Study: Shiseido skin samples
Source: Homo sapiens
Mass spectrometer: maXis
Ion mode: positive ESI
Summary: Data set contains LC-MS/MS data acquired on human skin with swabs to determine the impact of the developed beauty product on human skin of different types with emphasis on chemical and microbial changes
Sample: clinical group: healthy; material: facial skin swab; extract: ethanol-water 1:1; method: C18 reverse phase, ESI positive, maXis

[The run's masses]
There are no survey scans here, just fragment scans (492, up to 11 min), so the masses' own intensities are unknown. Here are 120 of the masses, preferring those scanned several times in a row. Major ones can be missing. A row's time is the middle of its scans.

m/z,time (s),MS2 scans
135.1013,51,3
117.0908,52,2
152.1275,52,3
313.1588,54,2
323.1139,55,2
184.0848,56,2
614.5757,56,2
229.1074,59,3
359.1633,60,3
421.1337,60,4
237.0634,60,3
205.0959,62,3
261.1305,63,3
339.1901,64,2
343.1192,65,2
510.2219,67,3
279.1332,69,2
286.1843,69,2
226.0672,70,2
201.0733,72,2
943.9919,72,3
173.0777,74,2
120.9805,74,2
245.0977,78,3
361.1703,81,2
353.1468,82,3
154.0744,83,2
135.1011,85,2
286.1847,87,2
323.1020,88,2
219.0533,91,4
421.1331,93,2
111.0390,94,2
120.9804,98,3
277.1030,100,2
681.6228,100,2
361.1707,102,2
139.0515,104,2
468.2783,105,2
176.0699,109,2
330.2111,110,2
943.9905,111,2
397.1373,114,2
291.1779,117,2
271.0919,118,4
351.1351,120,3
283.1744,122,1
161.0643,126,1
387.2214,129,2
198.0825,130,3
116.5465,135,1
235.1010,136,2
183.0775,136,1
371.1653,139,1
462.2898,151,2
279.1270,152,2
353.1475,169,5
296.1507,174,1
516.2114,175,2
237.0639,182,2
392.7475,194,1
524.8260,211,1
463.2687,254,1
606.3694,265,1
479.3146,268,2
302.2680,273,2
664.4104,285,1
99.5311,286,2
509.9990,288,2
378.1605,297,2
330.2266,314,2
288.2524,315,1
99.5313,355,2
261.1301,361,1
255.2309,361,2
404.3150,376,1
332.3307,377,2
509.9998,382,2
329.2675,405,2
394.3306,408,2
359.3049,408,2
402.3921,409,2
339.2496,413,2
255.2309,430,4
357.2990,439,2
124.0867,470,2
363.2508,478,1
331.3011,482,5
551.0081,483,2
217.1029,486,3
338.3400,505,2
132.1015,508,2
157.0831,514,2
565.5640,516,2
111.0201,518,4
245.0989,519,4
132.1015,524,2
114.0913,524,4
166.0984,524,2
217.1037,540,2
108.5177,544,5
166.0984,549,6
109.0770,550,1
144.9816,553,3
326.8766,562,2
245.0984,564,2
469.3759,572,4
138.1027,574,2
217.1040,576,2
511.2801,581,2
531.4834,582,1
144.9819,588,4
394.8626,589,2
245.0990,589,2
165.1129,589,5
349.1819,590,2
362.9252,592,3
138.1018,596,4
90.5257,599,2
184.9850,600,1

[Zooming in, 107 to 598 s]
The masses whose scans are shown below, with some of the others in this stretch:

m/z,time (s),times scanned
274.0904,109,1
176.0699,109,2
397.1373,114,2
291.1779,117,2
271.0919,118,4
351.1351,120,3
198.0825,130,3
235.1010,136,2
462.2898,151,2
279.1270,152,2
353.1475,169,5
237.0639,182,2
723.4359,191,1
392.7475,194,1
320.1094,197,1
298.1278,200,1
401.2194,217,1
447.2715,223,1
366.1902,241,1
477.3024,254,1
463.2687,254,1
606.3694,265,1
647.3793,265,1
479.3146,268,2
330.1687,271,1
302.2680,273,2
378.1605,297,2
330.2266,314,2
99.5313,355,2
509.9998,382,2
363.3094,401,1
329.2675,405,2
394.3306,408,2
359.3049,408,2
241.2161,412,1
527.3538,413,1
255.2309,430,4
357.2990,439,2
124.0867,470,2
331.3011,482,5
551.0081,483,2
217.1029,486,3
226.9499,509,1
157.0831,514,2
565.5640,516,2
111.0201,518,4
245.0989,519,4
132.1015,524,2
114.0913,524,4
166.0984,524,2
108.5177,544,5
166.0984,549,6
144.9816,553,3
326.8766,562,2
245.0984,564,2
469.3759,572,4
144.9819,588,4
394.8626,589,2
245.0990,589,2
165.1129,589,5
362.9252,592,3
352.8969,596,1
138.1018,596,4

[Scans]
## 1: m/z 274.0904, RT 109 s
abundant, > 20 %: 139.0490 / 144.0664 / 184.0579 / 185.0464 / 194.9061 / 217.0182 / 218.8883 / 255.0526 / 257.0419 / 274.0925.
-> No confident formula. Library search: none.

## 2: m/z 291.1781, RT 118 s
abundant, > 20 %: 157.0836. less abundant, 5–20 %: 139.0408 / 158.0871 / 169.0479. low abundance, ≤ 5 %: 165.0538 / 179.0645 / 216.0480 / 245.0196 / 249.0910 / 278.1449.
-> The ion is C12H28NaO6+. This ion alone may not settle the call. Confidence 0.97.
Assigned peaks: 157.0836 C6H14NaO3+ (C6H14O3 lost)

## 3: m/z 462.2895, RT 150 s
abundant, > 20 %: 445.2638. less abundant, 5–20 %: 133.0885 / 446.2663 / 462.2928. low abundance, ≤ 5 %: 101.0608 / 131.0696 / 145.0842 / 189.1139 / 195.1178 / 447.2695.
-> Ion C19H44NO11+, likely [M+NH4]+ of C19H40O11; structure open. Confidence 0.96. Likely class: Glycerolipids.
Assigned peaks: 462.2928 C19H44NO11+ (precursor); 445.2638 C19H41O11+ (NH3 lost); 145.0842 C7H13O3+; 101.0608 C5H9O2+
Chance of each structure for C19H40O11 [M+NH4]+: OCCOCCOCCOCCOCCOCC(O)COCCOCCOCCO (in silico) 0.06; OCCOCCOCCOCCOCC(O)COCCOCCOCCOCCO (in silico) 0.04; other 0.90

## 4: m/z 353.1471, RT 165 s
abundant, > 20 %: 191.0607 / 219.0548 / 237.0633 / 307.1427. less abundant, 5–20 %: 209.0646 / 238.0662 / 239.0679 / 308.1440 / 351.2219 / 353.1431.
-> Tentative composition C20H21N2O4+. Confidence 0.71.
Assigned peaks: 307.1427 C19H19N2O2+ (CH2O2 lost); 237.0633 C14H9N2O2+ (C6H12O2 lost); 191.0607 C13H7N2+ (C7H14O4 lost)

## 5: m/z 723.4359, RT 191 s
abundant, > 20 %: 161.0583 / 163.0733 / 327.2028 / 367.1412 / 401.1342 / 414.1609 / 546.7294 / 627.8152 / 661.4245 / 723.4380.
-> Tentative composition C32H67O17+. A better scan would help confirm this. Some main peaks are unassigned, so the spectrum may be mixed.

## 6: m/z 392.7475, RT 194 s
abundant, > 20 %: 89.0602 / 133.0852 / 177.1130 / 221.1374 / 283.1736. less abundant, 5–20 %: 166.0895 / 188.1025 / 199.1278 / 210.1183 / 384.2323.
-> Small ions: 89.0602 C4H9O2+. Possible markers: 89.0602 (polyethylene glycol unit). No confident formula. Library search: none.

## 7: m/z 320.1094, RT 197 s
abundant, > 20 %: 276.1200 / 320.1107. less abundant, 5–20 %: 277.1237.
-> Tentative composition C14H19NNaO6+. Confidence 0.72.
Assigned peaks: 320.1107 C14H19NNaO6+ (precursor); 276.1200 C13H19NNaO4+ (CO2 lost)

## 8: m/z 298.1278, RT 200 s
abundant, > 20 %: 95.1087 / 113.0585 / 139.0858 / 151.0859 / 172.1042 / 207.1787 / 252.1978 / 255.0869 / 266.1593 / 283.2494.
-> Tentative composition C14H20NO6+. A better scan would help confirm this.

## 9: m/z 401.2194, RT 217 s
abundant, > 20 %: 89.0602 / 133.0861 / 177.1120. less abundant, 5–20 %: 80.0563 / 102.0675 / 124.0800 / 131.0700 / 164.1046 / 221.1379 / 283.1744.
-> Small ions: 89.0602 C4H9O2+. Possible markers: 89.0602 (polyethylene glycol unit). No confident formula. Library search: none.

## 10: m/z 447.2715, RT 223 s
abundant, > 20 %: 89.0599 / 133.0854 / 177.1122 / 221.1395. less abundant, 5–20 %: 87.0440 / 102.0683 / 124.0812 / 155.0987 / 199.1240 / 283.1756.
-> Small ions: 89.0599 C4H9O2+, 87.0440 C4H7O2+. Possible markers: 89.0599 (polyethylene glycol unit). No confident formula. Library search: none.

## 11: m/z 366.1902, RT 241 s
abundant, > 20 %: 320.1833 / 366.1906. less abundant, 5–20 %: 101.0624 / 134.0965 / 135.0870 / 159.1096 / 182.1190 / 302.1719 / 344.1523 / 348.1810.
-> Tentative composition C19H28NO6+.

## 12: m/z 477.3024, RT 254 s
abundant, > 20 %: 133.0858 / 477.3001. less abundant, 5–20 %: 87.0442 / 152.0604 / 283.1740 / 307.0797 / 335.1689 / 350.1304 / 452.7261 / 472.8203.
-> Small ions: 87.0442 C4H7O2+. No confident formula. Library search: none.

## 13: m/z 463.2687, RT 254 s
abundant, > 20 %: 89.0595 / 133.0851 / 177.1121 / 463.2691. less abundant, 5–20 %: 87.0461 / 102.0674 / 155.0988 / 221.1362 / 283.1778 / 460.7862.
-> Small ions: 89.0595 C4H9O2+. Possible markers: 89.0595 (polyethylene glycol unit). No confident formula. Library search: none.

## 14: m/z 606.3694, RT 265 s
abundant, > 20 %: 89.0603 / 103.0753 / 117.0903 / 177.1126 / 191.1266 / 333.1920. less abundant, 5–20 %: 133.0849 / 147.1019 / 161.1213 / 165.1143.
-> Small ions: 89.0603 C4H9O2+. Possible markers: 89.0603 (polyethylene glycol unit). No confident formula. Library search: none.

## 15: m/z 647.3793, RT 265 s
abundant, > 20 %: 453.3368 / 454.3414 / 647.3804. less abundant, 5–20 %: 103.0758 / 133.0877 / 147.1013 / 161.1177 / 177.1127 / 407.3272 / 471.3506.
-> [M+H]+ of C36H54O10; probably CC1(C(=O)O)CCC2(C)CCC3(C)C(=CC(=O)C4C5(C)CCC(OC6OC(C(=O)O)C(O)C(O)C6O)C(C)(C)C5CCC43C)C2C1 or a near isomer. Confidence 0.79.
Assigned peaks: 647.3804 C36H55O10+ (precursor); 471.3506 C30H47O4+ (C6H8O6 lost); 453.3368 C30H45O3+ (C6H10O7 lost); 407.3272 C29H43O+; 161.1177 C8H17O3+; 147.1013 C7H15O3+; 103.0758 C5H11O2+

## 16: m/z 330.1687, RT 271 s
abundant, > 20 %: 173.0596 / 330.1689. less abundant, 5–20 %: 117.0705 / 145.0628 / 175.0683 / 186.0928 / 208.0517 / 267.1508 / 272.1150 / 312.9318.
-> Tentative composition C19H24NO4+.

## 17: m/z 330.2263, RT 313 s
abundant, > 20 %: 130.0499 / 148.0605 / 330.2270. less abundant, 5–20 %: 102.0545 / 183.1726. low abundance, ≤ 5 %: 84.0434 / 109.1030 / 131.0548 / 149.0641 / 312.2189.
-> glutamate dodecanoic acid, C17H31NO5, [M+H]+, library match (level 2). SMILES CCCCCCCCCCCC(=O)NC(CCC(=O)O)C(=O)O Branching and double-bond position are not determined by this spectrum.
Assigned peaks: 330.2270 C17H32NO5+ (precursor); 312.2189 C17H30NO4+ (H2O lost); 183.1726 C12H23O+ (C5H9NO4 lost); 148.0605 C5H10NO4+ (C12H22O lost); 130.0499 C5H8NO3+; 109.1030 C8H13+; 102.0545 C4H8NO2+; 84.0434 C4H6NO+

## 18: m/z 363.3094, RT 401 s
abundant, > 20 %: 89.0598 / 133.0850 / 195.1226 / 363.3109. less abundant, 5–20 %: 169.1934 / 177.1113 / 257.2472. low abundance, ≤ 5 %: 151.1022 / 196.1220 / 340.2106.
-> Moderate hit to 3,6,9,12-Tetraoxatetracosan-1-ol, C(CCCCCCCC)CCCOCCOCCOCCOCCO; C20H42O5 as [M+H]+. The formula is firmer than the structure. The spectrum does not place double bonds or branches.
Assigned peaks: 363.3109 C20H43O5+ (precursor); 257.2472 C16H33O2+ (C4H10O3 lost); 195.1226 C8H19O5+ (C12H24 lost); 169.1934 C12H25+ (C8H18O5 lost)

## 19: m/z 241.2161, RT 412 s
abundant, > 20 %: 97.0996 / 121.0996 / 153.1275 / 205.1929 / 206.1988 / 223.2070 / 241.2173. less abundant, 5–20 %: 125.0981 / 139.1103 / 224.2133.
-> The ion is C15H29O2+. Confidence 1.00.
Assigned peaks: 241.2173 C15H29O2+ (precursor); 223.2070 C15H27O+ (H2O lost); 205.1929 C15H25+ (2 H2O lost); 153.1275 C10H17O+ (C5H12O lost); 139.1103 C9H15O+ (C6H14O lost); 125.0981 C8H13O+ (C7H16O lost); 121.0996 C9H13+; 97.0996 C7H13+ (C8H16O2 lost)

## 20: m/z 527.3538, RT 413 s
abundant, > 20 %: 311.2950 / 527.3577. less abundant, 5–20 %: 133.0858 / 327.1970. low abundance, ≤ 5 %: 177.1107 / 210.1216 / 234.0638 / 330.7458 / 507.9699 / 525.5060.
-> No confident formula. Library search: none.

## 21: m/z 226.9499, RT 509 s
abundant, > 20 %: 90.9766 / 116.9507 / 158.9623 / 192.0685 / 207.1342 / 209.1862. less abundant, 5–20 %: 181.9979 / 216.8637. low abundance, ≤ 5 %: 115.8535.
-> Likely salt cluster ion. A better scan would help confirm this. Confidence 0.93.

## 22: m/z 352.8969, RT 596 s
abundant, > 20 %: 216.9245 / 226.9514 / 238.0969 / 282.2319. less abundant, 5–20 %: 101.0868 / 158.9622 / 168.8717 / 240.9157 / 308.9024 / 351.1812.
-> Likely inorganic or metal-containing ion. A better scan would help confirm this. Confidence 0.66.

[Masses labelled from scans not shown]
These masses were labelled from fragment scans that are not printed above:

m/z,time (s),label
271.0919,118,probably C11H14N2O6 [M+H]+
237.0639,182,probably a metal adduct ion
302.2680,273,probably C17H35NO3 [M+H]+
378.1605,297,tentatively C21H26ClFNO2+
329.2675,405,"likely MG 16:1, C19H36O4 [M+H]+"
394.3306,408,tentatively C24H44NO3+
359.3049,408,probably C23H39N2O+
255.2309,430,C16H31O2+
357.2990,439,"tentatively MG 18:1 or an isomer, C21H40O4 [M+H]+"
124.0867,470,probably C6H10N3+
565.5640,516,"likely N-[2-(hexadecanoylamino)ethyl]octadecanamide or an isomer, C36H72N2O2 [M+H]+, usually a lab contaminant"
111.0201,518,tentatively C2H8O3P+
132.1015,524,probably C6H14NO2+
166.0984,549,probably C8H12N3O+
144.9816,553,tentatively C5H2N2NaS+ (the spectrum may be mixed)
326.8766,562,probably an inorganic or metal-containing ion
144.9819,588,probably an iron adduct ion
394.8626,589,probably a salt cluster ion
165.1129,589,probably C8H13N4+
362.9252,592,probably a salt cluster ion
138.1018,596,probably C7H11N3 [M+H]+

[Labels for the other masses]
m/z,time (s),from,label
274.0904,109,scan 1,unknown
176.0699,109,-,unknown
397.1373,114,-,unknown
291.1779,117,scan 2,probably C12H28NaO6+
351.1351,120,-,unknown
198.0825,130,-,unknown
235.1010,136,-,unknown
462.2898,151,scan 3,probably C19H40O11 [M+NH4]+
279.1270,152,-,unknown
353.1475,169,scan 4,tentatively C20H21N2O4+
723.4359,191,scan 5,tentatively C32H67O17+ (the spectrum may be mixed)
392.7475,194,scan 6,unknown
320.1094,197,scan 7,tentatively C14H19NNaO6+
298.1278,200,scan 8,tentatively C14H20NO6+
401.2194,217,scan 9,unknown
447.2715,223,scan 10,unknown
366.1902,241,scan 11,tentatively C19H28NO6+
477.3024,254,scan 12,unknown
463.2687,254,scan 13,unknown
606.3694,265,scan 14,unknown
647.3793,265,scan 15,"likely CC1(C(=O)O)CCC2(C)CCC3(C)C(=CC(=O)C4C5(C)CCC(OC6OC(C(=O)O)C(O)C(O)C6O)C(C)(C)C5CCC43C)C2C1 or an isomer, C36H54O10 [M+H]+"
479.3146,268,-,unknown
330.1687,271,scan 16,tentatively C19H24NO4+
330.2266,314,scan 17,"putatively glutamate dodecanoic acid or an isomer, C17H31NO5 [M+H]+"
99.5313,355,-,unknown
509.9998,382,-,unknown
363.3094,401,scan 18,"tentatively 3,6,9,12-Tetraoxatetracosan-1-ol or an isomer, C20H42O5 [M+H]+, usually a lab contaminant"
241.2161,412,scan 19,C15H29O2+
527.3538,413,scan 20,unknown
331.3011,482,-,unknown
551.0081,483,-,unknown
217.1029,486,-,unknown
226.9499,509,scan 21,probably a salt cluster ion
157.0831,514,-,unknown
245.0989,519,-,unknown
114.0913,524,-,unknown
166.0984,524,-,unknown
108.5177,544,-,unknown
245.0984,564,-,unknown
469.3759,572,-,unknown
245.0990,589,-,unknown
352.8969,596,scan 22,probably an inorganic or metal-containing ion